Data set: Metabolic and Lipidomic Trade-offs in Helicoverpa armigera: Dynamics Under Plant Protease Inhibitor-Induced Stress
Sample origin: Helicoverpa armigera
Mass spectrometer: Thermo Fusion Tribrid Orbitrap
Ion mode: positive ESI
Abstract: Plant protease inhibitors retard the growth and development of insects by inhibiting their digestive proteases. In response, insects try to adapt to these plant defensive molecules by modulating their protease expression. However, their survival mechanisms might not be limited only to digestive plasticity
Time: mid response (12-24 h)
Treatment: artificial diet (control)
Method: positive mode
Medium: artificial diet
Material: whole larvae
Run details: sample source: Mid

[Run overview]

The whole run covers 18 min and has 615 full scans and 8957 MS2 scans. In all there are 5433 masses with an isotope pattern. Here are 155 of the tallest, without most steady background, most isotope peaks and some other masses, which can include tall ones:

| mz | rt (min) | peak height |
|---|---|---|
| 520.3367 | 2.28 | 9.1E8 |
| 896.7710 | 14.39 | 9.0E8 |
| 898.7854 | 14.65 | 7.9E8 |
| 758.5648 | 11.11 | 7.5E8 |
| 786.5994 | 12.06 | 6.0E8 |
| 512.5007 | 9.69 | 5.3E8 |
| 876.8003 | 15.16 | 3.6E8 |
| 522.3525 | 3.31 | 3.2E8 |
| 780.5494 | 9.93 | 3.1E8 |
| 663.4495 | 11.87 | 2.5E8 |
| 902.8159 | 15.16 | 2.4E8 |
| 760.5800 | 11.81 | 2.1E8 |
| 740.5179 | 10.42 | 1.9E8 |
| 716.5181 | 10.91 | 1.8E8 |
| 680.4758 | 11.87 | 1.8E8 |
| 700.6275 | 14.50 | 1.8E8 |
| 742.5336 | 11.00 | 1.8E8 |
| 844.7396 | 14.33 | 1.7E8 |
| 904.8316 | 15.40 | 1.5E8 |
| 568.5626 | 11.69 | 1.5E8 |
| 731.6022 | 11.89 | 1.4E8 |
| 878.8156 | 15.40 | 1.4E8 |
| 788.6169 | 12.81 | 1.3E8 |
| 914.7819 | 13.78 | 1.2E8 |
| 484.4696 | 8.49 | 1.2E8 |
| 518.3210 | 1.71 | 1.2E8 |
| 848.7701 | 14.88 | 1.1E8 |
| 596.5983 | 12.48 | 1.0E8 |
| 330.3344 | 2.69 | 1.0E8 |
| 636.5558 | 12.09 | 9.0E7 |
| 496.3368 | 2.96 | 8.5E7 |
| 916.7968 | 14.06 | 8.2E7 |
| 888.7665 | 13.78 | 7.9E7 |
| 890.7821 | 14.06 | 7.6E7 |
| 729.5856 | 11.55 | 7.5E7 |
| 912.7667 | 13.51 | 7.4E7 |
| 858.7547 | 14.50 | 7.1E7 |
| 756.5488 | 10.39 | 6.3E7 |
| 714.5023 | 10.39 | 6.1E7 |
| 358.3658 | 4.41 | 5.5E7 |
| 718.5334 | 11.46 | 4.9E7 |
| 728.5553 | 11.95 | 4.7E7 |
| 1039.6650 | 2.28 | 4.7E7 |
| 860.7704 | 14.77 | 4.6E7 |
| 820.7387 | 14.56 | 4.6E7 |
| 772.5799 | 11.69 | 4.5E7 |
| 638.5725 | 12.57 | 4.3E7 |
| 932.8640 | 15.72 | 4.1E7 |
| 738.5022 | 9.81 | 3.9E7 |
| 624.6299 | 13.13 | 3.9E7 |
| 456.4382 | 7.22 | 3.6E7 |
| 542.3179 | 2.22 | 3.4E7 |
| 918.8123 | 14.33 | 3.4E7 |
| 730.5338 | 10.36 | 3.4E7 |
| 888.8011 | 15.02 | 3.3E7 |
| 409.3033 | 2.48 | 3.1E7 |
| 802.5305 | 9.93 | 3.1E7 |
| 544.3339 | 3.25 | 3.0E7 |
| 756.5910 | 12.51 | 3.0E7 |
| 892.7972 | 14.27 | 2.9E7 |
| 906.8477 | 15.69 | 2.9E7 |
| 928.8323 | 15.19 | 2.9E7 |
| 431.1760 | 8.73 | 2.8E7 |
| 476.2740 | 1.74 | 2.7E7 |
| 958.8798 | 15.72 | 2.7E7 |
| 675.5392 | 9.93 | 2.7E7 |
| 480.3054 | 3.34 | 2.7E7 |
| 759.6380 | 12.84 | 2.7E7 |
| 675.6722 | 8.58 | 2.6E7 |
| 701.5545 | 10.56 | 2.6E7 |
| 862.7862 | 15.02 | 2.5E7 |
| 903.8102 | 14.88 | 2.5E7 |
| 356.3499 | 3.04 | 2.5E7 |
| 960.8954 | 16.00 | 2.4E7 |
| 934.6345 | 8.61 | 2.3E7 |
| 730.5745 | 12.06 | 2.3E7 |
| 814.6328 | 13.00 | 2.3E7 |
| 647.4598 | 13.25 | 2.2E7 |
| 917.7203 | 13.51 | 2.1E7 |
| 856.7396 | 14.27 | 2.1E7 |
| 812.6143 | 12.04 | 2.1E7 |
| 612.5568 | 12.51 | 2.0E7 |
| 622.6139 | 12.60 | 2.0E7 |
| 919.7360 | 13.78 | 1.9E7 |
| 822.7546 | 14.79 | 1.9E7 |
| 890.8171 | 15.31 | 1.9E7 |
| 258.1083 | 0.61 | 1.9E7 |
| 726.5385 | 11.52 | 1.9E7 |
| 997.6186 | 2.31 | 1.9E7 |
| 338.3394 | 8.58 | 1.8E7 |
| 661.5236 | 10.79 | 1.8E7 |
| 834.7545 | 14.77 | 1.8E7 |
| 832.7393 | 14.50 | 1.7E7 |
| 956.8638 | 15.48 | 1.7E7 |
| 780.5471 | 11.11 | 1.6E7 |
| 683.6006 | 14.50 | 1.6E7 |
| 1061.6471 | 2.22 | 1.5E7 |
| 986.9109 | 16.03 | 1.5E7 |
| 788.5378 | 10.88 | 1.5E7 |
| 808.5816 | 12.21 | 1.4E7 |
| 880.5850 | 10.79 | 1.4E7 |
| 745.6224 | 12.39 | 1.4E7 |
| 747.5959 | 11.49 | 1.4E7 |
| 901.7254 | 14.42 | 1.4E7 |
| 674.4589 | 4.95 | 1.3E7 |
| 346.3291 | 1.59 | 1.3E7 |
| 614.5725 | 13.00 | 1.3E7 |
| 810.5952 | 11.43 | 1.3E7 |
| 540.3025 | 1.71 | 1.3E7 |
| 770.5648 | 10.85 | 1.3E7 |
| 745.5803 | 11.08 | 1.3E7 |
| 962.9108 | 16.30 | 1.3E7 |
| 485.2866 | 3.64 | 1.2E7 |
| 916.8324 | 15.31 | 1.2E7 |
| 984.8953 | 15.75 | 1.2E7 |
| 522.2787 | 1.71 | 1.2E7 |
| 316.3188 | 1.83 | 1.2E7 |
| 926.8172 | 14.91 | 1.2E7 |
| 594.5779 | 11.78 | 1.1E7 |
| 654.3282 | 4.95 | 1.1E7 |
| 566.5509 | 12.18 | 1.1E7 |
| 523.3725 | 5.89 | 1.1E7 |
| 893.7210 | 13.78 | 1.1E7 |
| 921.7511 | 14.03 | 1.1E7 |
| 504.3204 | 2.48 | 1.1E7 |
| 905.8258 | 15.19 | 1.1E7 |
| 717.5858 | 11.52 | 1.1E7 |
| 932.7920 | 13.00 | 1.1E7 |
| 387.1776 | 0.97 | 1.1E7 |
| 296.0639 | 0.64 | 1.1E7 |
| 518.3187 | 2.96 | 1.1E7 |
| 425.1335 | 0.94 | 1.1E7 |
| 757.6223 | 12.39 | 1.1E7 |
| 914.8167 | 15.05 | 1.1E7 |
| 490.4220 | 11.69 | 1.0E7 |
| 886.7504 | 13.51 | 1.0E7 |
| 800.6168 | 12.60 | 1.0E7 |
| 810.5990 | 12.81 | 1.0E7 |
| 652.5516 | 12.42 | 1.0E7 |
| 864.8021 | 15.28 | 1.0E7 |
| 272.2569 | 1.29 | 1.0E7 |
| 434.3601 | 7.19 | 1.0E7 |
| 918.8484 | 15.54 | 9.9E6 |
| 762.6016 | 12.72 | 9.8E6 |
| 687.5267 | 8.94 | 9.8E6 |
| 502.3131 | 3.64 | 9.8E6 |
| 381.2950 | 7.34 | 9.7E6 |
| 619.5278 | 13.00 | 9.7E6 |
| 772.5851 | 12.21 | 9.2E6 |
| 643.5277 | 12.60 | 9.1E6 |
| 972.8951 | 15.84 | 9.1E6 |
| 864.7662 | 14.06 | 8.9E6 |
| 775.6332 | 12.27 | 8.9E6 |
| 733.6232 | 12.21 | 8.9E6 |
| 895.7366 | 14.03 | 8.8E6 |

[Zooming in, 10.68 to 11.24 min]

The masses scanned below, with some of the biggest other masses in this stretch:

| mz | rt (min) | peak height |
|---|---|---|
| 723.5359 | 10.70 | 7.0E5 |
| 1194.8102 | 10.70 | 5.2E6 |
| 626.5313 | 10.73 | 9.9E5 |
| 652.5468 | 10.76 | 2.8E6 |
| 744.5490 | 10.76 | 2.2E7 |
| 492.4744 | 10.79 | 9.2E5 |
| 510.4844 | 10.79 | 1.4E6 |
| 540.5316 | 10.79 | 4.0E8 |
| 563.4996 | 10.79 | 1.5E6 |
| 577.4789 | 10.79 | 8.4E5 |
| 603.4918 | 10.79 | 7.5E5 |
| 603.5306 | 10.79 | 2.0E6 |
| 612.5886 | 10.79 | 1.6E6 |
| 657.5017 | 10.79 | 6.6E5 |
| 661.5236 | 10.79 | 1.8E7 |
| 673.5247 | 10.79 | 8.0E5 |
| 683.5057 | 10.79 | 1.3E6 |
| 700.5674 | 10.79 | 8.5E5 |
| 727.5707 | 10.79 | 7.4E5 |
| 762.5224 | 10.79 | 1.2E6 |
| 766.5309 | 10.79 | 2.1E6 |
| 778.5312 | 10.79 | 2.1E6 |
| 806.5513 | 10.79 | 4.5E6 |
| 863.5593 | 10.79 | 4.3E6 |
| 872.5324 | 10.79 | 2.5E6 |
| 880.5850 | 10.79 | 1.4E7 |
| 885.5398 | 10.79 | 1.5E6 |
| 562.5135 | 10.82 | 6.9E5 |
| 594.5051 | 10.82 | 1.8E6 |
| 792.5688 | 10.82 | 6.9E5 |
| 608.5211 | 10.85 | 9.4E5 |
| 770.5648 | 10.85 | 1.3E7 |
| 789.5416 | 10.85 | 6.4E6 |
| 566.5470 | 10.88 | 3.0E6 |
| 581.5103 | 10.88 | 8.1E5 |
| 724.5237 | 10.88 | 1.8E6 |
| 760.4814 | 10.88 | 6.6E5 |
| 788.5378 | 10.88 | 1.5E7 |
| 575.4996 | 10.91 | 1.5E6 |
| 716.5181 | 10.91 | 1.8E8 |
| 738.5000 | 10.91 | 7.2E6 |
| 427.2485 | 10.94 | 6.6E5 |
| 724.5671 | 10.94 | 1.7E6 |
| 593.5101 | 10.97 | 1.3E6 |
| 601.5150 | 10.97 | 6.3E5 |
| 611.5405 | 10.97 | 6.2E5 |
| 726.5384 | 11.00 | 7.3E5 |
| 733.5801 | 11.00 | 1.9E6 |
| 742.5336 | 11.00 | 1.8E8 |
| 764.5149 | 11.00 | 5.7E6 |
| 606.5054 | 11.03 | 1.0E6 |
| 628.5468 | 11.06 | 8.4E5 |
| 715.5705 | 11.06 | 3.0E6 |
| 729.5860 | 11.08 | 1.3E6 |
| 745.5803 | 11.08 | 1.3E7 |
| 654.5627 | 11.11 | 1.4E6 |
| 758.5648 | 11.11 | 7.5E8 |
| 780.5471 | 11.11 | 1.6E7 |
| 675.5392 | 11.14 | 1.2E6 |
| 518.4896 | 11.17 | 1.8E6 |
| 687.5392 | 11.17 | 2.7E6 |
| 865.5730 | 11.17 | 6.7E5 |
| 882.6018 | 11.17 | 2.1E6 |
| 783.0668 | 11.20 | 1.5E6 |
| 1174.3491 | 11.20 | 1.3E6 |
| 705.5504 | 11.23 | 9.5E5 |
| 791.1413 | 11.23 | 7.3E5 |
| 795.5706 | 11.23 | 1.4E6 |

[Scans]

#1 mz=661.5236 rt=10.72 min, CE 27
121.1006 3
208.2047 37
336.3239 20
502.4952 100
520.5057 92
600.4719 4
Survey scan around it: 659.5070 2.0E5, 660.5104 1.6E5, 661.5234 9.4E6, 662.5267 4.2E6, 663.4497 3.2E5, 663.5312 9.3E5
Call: Tentative: PE-Cer 14:1;O2/20:0 (C36H73N2O6P, [M+H]+).
Assigned peaks:
- 121.1006 C9H13+
- 502.4952 C34H64NO+
- 520.5057 C34H66NO2+
- 600.4719 C34H67NO5P+ loss of C2H7NO

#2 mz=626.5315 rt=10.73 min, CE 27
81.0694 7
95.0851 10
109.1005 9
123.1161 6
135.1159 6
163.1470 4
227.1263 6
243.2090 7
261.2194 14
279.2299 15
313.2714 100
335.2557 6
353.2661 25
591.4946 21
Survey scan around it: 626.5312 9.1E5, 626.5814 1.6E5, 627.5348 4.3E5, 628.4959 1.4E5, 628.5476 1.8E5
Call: Best ion formula, uncertain: C37H72NO6+.
Assigned peaks:
- 81.0694 C6H9+
- 95.0851 C7H11+
- 109.1005 C8H13+
- 123.1161 C9H15+
- 135.1159 C10H15+
- 227.1263 C12H19O4+
- 243.2090 C18H27+
- 261.2194 C18H29O+
- 279.2299 C18H31O2+
- 313.2714 C19H37O3+
- 335.2557 C21H35O3+
- 353.2661 C21H37O4+
- 591.4946 C37H67O5+ loss of H2O + NH3

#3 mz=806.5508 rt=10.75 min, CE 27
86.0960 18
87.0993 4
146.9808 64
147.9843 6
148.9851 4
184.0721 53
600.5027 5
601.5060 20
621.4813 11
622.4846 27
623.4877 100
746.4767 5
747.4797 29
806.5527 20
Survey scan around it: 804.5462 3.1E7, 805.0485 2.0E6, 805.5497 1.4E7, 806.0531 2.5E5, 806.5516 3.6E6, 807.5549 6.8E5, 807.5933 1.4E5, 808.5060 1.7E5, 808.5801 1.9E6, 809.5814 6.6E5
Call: Neutral losses: C3H9N to 747.4797. Low-mass fragments fit 86.0960 C5H12N+.

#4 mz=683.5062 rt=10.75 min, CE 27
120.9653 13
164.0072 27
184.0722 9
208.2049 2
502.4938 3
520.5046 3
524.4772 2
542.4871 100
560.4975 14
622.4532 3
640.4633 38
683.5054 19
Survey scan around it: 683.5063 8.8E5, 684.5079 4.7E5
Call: Elutes with scan 1, and the two masses fit one molecule, C36H73N2O6P, as [M+H]+ there and [M+Na]+ here. So this ion is probably C36H73N2NaO6P+.
Assigned peaks:
- 164.0072 C2H8NNaO4P+
- 542.4871 C34H65NNaO2+
- 560.4975 C34H67NNaO3+
- 640.4633 C34H68NNaO6P+ loss of C2H5N
- 683.5054 C36H73N2NaO6P+ (precursor)

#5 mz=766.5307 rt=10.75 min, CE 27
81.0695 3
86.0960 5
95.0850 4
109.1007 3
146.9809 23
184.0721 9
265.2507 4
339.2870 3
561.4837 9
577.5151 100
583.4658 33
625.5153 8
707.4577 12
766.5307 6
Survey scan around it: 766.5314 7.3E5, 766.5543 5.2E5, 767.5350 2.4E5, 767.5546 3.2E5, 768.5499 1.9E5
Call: The ion is C41H78NNaO8P+.
Assigned peaks:
- 86.0960 C5H12N+
- 146.9809 C2H5NaO4P+
- 707.4577 C38H69NaO8P+ loss of C3H9N
- 766.5307 C41H78NNaO8P+ (precursor)

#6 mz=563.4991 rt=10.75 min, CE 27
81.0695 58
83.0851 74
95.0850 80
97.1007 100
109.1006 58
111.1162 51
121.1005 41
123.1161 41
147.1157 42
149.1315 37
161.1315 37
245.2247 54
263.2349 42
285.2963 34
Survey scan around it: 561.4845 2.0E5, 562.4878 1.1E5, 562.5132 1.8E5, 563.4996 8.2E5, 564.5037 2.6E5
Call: The ion is C36H67O4+. Likely class: Fatty Acyls.
Assigned peaks:
- 81.0695 C6H9+
- 83.0851 C6H11+
- 95.0850 C7H11+
- 97.1007 C7H13+
- 109.1006 C8H13+
- 111.1162 C8H15+
- 121.1005 C9H13+
- 123.1161 C9H15+
- 147.1157 C11H15+
- 149.1315 C11H17+
- 161.1315 C12H17+
- 245.2247 C18H29+
- 263.2349 C18H31O+

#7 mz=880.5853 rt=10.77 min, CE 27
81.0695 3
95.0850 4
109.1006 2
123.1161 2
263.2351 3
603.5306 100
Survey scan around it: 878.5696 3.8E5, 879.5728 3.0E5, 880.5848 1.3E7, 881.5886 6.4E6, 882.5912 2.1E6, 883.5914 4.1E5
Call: Fragments are those of a phosphatidylinositol. Mass fits PI 36:2, C45H83O13P, as [M+NH4]+.
Assigned peaks:
- 95.0850 C7H11+
- 603.5306 C39H71O4+

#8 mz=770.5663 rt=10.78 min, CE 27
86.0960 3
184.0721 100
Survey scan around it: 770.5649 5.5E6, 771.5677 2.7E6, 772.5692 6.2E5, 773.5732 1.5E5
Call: The ion is C43H81NO8P+. Likely class: Glycerophospholipids.
Assigned peaks:
- 184.0721 C5H15NO4P+

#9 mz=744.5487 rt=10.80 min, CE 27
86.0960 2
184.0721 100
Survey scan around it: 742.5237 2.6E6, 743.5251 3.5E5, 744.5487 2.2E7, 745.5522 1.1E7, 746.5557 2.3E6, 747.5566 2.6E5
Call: Ion C41H79NO8P+, likely [M+H]+ of C41H78NO8P; structure open.
Assigned peaks:
- 184.0721 C5H15NO4P+

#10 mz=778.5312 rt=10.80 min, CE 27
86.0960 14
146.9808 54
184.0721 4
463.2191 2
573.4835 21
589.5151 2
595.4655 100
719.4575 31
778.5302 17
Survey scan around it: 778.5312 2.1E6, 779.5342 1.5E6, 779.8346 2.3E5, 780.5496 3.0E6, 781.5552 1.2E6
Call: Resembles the [M+Na]+ spectrum of PC 34:1 (m/z 782.5670); the precursor differs by -H4. That gives C42H78NO8P ([M+Na]+). Most simply four fewer hydrogens (two more double bonds or rings), position undetermined.
Assigned peaks:
- 86.0960 C5H12N+
- 146.9808 C2H5NaO4P+
- 463.2191 C23H37NaO6P+
- 719.4575 C39H69NaO8P+ loss of C3H9N
- 778.5302 C42H78NNaO8P+ (precursor)

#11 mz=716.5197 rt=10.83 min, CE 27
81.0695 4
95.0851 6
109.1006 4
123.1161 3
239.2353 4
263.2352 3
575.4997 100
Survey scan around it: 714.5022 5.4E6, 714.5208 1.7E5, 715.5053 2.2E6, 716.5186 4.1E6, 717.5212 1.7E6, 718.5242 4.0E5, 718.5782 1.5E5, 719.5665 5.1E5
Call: phosphatidylethanolamine; PE 34:2; C39H74NO8P; [M+H]+. Only the total of carbons and double bonds is known.
Assigned peaks:
- 95.0851 C7H11+
- 575.4997 C37H67O4+

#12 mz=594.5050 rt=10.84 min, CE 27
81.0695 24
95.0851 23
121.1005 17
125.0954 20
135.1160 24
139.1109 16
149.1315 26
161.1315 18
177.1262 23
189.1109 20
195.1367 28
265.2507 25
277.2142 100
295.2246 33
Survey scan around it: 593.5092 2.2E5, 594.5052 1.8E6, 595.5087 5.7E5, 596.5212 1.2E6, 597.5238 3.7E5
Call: Ion C36H68NO5+, likely [M+NH4]+ of C36H64O5; structure open.
Assigned peaks:
- 81.0695 C6H9+
- 95.0851 C7H11+
- 121.1005 C9H13+
- 125.0954 C8H13O+
- 135.1160 C10H15+
- 139.1109 C9H15O+
- 149.1315 C11H17+
- 161.1315 C12H17+
- 177.1262 C12H17O+
- 189.1109 C9H17O4+
- 195.1367 C12H19O2+
- 265.2507 C18H33O+
- 277.2142 C18H29O2+
- 295.2246 C18H31O3+

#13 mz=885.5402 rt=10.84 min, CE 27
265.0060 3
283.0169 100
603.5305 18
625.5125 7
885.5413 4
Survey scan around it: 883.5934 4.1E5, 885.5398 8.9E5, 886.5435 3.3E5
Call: Comes out with scan 7, and together they fit one molecule, C45H83O13P, as [M+NH4]+ there and [M+Na]+ here. The ion is then C45H83NaO13P+.

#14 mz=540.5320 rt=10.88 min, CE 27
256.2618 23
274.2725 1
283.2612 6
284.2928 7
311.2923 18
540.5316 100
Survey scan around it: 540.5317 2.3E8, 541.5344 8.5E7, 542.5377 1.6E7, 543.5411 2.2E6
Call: The ion is C34H70NO3+.
Assigned peaks:
- 256.2618 C16H34NO+
- 274.2725 C16H36NO2+
- 283.2612 C18H35O2+
- 284.2928 C18H38NO+
- 311.2923 C20H39O2+
- 540.5316 C34H70NO3+ (precursor)

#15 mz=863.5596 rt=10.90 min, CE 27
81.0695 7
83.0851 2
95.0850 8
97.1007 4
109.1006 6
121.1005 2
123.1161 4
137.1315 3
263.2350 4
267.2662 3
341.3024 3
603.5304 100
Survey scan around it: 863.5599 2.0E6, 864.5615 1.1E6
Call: Comes out with scan 7, and together they fit one molecule, C45H83O13P, as [M+NH4]+ there and [M+H]+ here. A weak lead: PI 36:2, C45H83O13P, [M+H]+.
Assigned peaks:
- 81.0695 C6H9+
- 95.0850 C7H11+
- 109.1006 C8H13+
- 123.1161 C9H15+

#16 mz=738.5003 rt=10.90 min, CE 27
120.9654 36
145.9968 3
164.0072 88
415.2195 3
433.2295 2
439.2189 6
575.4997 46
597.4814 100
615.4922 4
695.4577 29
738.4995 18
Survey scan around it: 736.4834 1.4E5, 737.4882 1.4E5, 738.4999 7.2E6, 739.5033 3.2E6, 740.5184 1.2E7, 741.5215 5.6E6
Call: Elutes with scan 11, and together they fit one molecule, C39H74NO8P, as [M+H]+ there and [M+Na]+ here. So this ion is probably C39H74NNaO8P+.
Assigned peaks:
- 164.0072 C2H8NNaO4P+
- 439.2189 C21H37NaO6P+
- 597.4814 C37H66NaO4+
- 695.4577 C37H69NaO8P+ loss of C2H5N
- 738.4995 C39H74NNaO8P+ (precursor)

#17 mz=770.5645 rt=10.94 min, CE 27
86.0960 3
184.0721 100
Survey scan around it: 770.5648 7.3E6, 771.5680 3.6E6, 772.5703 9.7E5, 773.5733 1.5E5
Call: The ion is C43H81NO8P+. Likely class: Glycerophospholipids.
Assigned peaks:
- 184.0721 C5H15NO4P+

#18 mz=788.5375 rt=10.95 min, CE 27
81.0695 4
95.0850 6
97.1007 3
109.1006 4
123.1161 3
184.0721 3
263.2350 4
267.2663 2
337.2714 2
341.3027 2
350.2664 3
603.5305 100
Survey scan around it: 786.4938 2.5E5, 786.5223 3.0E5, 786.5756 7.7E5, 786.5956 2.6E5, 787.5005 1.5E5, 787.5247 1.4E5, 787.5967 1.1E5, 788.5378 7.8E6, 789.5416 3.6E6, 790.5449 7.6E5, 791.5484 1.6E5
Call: The ion is C42H79NO10P+.
Assigned peaks:
- 81.0695 C6H9+
- 95.0850 C7H11+

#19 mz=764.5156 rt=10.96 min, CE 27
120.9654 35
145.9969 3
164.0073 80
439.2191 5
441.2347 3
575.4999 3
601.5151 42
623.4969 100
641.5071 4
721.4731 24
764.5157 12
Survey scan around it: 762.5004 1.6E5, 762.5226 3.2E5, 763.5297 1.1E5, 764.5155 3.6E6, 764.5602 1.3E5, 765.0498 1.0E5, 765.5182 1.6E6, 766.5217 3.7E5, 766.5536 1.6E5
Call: Ion C41H76NNaO8P+, likely [M+Na]+ of C41H76NO8P; structure open. Likely class: Glycerophospholipids.
Assigned peaks:
- 164.0073 C2H8NNaO4P+
- 623.4969 C39H68NaO4+
- 721.4731 C39H71NaO8P+ loss of C2H5N
- 764.5157 C41H76NNaO8P+ (precursor)

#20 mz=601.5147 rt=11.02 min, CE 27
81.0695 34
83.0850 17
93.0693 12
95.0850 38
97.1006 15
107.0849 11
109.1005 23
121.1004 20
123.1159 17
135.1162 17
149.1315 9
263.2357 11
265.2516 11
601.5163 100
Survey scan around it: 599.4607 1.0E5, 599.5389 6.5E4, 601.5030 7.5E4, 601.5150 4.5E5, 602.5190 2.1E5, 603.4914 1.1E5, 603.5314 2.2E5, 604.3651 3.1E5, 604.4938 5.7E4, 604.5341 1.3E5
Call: Elutes with scan 19, whose fragments include this mass, so it may be a piece formed before the scan. From this scan alone: Ion C39H69O4+, likely [M+H-H2O]+ of C39H70O5; structure open. Likely class: Glycerolipids.
Assigned peaks:
- 81.0695 C6H9+
- 83.0850 C6H11+
- 93.0693 C7H9+
- 95.0850 C7H11+
- 97.1006 C7H13+
- 107.0849 C8H11+
- 109.1005 C8H13+
- 121.1004 C9H13+
- 123.1159 C9H15+
- 135.1162 C10H15+
- 149.1315 C11H17+
- 263.2357 C18H31O+
- 265.2516 C18H33O+
- 601.5163 C39H69O4+ (precursor)

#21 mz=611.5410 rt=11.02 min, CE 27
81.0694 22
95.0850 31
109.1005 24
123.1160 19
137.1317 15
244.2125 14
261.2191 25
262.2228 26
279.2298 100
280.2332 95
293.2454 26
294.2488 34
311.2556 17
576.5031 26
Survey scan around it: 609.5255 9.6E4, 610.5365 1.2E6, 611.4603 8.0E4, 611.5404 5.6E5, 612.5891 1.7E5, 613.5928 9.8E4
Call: Neutral losses: H2O + NH3 to 576.5031.

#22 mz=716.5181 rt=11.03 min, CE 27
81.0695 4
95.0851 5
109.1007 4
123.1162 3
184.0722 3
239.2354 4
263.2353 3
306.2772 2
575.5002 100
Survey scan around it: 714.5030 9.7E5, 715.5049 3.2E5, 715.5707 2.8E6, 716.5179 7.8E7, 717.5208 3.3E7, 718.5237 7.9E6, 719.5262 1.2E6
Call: Fragments are those of a phosphatidylethanolamine. Mass fits PE 34:2, C39H74NO8P, as [M+H]+.
Assigned peaks:
- 95.0851 C7H11+
- 575.5002 C37H67O4+

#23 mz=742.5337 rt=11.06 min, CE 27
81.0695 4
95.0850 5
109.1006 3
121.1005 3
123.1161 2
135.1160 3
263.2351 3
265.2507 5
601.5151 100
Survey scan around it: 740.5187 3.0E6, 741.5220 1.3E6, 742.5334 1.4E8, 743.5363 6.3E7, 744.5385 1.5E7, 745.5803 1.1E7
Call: Comes out with scan 19, and together they fit one molecule, C41H76NO8P, as [M+Na]+ there and [M+H]+ here. Lipid: PE 36:3 (C41H76NO8P, [M+H]+). Sum composition; the individual chains are not resolved.
Assigned peaks:
- 95.0850 C7H11+
- 265.2507 C18H33O+
- 601.5151 C39H69O4+

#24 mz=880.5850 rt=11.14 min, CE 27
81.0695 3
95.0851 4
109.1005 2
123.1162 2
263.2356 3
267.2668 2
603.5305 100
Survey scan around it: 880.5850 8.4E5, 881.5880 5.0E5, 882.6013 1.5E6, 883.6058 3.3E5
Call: phosphatidylinositol; PI 36:2; C45H83O13P; [M+NH4]+. Sum composition; the individual chains are not resolved.
Assigned peaks:
- 603.5305 C39H71O4+

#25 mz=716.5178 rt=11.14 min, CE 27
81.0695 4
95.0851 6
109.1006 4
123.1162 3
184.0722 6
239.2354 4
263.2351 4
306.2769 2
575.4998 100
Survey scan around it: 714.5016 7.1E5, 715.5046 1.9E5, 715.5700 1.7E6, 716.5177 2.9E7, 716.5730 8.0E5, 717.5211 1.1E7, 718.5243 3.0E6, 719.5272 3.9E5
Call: The ion is C39H75NO8P+. Likely class: Glycerophospholipids.
Assigned peaks:
- 95.0851 C7H11+
- 184.0722 C5H15NO4P+
- 575.4998 C37H67O4+

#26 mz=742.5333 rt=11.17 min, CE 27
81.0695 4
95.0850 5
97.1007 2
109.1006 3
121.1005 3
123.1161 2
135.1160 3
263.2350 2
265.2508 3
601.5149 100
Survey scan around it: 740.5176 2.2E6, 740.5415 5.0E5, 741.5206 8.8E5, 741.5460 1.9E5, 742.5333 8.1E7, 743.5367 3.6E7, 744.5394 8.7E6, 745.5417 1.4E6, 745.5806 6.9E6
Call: This mass peaks at the same time as that of scan 19, and together they fit one molecule, C41H76NO8P, as [M+Na]+ there and [M+H]+ here. Lipid: PE 36:3 (C41H76NO8P, [M+H]+). Only the total of carbons and double bonds is known.
Assigned peaks:
- 95.0850 C7H11+
- 601.5149 C39H69O4+

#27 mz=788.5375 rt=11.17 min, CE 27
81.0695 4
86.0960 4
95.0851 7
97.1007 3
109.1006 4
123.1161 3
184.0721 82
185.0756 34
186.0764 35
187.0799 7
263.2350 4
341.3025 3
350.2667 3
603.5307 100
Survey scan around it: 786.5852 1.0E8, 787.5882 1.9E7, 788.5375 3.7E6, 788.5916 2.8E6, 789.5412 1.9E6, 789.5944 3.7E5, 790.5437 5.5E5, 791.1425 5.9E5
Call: Ion C42H79NO10P+, likely [M+H]+ of C42H78NO10P; structure open. Likely class: Glycerophospholipids.
Assigned peaks:
- 95.0851 C7H11+
- 109.1006 C8H13+
- 184.0721 C5H15NO4P+
- 186.0764 C8H12NO4+
- 603.5307 C39H71O4+

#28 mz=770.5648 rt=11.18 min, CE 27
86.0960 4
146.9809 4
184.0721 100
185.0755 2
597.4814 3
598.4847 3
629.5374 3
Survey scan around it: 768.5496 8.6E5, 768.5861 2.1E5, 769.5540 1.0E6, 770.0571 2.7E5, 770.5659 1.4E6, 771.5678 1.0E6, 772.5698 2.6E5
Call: Ion C43H81NO8P+, likely [M+H]+ of C43H80NO8P; structure open. Likely class: Glycerophospholipids.
Assigned peaks:
- 86.0960 C5H12N+
- 184.0721 C5H15NO4P+

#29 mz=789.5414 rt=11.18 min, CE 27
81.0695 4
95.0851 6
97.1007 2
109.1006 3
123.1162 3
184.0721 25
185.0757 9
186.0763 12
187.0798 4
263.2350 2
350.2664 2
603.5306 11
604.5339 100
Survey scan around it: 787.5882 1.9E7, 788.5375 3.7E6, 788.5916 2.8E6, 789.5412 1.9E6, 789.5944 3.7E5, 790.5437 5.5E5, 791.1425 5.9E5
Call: Likely the lipid PS 36:2 (C42H78NO10P, [M+H]+). The selected precursor is its M+1 isotope peak.

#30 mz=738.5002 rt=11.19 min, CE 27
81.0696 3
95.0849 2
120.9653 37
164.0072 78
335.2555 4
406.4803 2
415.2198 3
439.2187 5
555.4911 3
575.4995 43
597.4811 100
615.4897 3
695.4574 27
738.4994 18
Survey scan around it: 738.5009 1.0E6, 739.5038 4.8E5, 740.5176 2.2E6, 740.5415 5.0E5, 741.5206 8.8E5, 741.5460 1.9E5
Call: This mass peaks at the same time as that of scan 11, and together they fit one molecule, C39H74NO8P, as [M+H]+ there and [M+Na]+ here. That would make the ion C39H74NNaO8P+.
Assigned peaks:
- 164.0072 C2H8NNaO4P+
- 439.2187 C21H37NaO6P+
- 597.4811 C37H66NaO4+
- 695.4574 C37H69NaO8P+ loss of C2H5N
- 738.4994 C39H74NNaO8P+ (precursor)

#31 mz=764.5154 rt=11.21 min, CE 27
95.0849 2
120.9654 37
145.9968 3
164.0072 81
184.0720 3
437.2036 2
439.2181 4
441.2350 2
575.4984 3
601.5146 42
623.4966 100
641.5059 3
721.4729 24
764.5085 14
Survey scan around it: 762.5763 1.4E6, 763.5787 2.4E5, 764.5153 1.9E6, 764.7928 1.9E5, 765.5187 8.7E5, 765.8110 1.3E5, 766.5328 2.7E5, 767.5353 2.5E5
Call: Elutes with scan 23, and the two masses fit one molecule, C41H76NO8P, as [M+H]+ there and [M+Na]+ here. That would make the ion C41H76NNaO8P+.
Assigned peaks:
- 164.0072 C2H8NNaO4P+
- 623.4966 C39H68NaO4+
- 721.4729 C39H71NaO8P+ loss of C2H5N
- 764.5085 C41H76NNaO8P+ (precursor)

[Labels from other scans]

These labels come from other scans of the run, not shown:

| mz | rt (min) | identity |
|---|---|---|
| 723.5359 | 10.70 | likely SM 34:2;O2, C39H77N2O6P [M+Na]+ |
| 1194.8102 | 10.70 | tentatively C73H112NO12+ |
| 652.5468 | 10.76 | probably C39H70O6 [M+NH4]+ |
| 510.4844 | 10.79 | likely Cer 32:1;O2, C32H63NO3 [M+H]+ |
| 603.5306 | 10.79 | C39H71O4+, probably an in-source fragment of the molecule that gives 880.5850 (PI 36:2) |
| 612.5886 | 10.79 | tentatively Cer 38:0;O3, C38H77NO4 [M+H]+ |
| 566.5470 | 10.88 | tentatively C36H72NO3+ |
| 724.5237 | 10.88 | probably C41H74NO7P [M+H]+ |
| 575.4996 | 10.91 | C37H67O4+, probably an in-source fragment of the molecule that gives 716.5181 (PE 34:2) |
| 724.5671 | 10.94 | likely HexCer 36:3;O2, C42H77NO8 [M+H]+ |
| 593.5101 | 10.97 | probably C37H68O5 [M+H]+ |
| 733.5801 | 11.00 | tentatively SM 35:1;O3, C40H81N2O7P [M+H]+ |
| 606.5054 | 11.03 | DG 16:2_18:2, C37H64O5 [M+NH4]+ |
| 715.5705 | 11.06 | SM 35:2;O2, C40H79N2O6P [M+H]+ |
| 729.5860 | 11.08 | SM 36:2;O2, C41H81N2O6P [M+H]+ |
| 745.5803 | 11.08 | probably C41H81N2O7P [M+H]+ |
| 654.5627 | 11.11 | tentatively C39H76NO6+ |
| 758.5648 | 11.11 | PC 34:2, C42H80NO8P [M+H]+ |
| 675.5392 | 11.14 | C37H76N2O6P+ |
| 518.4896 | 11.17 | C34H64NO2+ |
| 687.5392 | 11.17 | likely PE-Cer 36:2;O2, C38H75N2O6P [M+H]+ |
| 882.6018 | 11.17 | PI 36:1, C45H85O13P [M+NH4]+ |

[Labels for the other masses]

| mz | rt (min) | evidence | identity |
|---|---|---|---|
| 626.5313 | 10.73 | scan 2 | tentatively C37H72NO6+ |
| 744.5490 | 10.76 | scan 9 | probably C41H78NO8P [M+H]+ |
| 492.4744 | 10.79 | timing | probably [M+H-H2O]+ of the molecule that gives 510.4844 (likely Cer 32:1;O2) |
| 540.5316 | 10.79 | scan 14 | C34H70NO3+ |
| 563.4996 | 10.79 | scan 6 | C36H67O4+ |
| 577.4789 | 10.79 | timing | probably [M+H]+ of the molecule that gives 594.5051 (C36H64O5) |
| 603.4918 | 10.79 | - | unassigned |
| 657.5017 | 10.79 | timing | probably [M+Na]+ of the molecule that gives 652.5468 (C39H70O6) |
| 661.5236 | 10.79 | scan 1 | tentatively PE-Cer 14:1;O2/20:0 or an isomer, C36H73N2O6P [M+H]+ |
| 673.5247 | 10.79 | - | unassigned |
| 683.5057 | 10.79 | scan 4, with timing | probably [M+Na]+ of the molecule that gives 661.5236 (tentatively PE-Cer 14:1;O2/20:0 or an isomer) |
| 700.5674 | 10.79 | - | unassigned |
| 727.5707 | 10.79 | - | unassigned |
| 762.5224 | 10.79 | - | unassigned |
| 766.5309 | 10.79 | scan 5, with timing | probably [M+Na]+ of the molecule that gives 744.5490 (C41H78NO8P) |
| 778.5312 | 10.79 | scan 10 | probably C42H78NO8P [M+Na]+ |
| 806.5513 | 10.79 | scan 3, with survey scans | probably an isotope peak of 804.5459 |
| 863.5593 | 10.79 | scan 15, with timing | probably [M+H]+ of the molecule that gives 880.5850 (PI 36:2) |
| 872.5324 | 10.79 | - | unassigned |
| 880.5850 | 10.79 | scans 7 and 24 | PI 36:2, C45H83O13P [M+NH4]+ |
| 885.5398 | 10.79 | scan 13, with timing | probably [M+Na]+ of the molecule that gives 880.5850 (PI 36:2) |
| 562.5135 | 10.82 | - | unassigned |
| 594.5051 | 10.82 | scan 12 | probably C36H64O5 [M+NH4]+ |
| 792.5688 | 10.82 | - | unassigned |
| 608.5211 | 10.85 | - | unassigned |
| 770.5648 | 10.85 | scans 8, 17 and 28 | probably C43H80NO8P [M+H]+ |
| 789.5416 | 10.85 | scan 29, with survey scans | probably an isotope peak of 788.5378 |
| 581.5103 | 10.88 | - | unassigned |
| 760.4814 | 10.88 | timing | probably [M+2Na-H]+ of the molecule that gives 716.5181 (PE 34:2) |
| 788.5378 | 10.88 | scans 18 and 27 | probably C42H78NO10P [M+H]+ |
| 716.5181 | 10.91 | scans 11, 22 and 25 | PE 34:2, C39H74NO8P [M+H]+ |
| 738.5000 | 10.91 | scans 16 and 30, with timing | probably [M+Na]+ of the molecule that gives 716.5181 (PE 34:2) |
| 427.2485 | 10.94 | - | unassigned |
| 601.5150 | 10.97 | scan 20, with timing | C39H69O4+, probably an in-source fragment of the molecule that gives 742.5336 (PE 36:3) |
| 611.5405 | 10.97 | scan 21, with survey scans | probably an isotope peak of 610.5366 |
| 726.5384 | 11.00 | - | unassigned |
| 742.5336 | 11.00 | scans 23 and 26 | PE 36:3, C41H76NO8P [M+H]+ |
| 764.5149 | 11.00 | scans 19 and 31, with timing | probably [M+Na]+ of the molecule that gives 742.5336 (PE 36:3) |
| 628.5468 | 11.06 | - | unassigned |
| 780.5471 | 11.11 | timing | probably [M+Na]+ of the molecule that gives 758.5648 (PC 34:2) |
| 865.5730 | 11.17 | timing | probably [M+H]+ of the molecule that gives 882.6018 (PI 36:1) |
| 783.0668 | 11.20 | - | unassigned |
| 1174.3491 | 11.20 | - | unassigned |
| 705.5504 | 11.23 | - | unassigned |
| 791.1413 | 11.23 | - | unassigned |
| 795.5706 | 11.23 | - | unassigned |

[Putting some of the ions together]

- At 10.76 min, 2 masses probably come from one molecule, C41H78NO8P: 744.5490 [M+H]+ and 766.5309 [M+Na]+.
- At 10.76 min, 2 masses probably come from one molecule, C39H70O6: 652.5468 [M+NH4]+ and 657.5017 [M+Na]+.
- At 10.79 min, 4 masses probably come from one molecule, PI 36:2 (C45H83O13P): 880.5850 [M+NH4]+, 863.5593 [M+H]+, 885.5398 [M+Na]+ and 603.5306 fragment.
- At 10.79 min, 2 masses probably come from one molecule, likely Cer 32:1;O2 (C32H63NO3): 510.4844 [M+H]+ and 492.4744 [M+H-H2O]+.
- At 10.79 min, 2 masses probably come from one molecule, tentatively PE-Cer 14:1;O2/20:0 or an isomer (C36H73N2O6P): 661.5236 [M+H]+ and 683.5057 [M+Na]+.
- At 10.82 min, 2 masses probably come from one molecule, C36H64O5: 594.5051 [M+NH4]+ and 577.4789 [M+H]+.
- At 10.91 min, 4 masses probably come from one molecule, PE 34:2 (C39H74NO8P): 716.5181 [M+H]+, 738.5000 [M+Na]+, 760.4814 [M+2Na-H]+ and 575.4996 fragment.
- At 11.00 min, 3 masses probably come from one molecule, PE 36:3 (C41H76NO8P): 742.5336 [M+H]+, 764.5149 [M+Na]+ and 601.5150 fragment.
- At 11.11 min, 2 masses probably come from one molecule, PC 34:2 (C42H80NO8P): 758.5648 [M+H]+ and 780.5471 [M+Na]+.
- At 11.17 min, 2 masses probably come from one molecule, PI 36:1 (C45H85O13P): 882.6018 [M+NH4]+ and 865.5730 [M+H]+.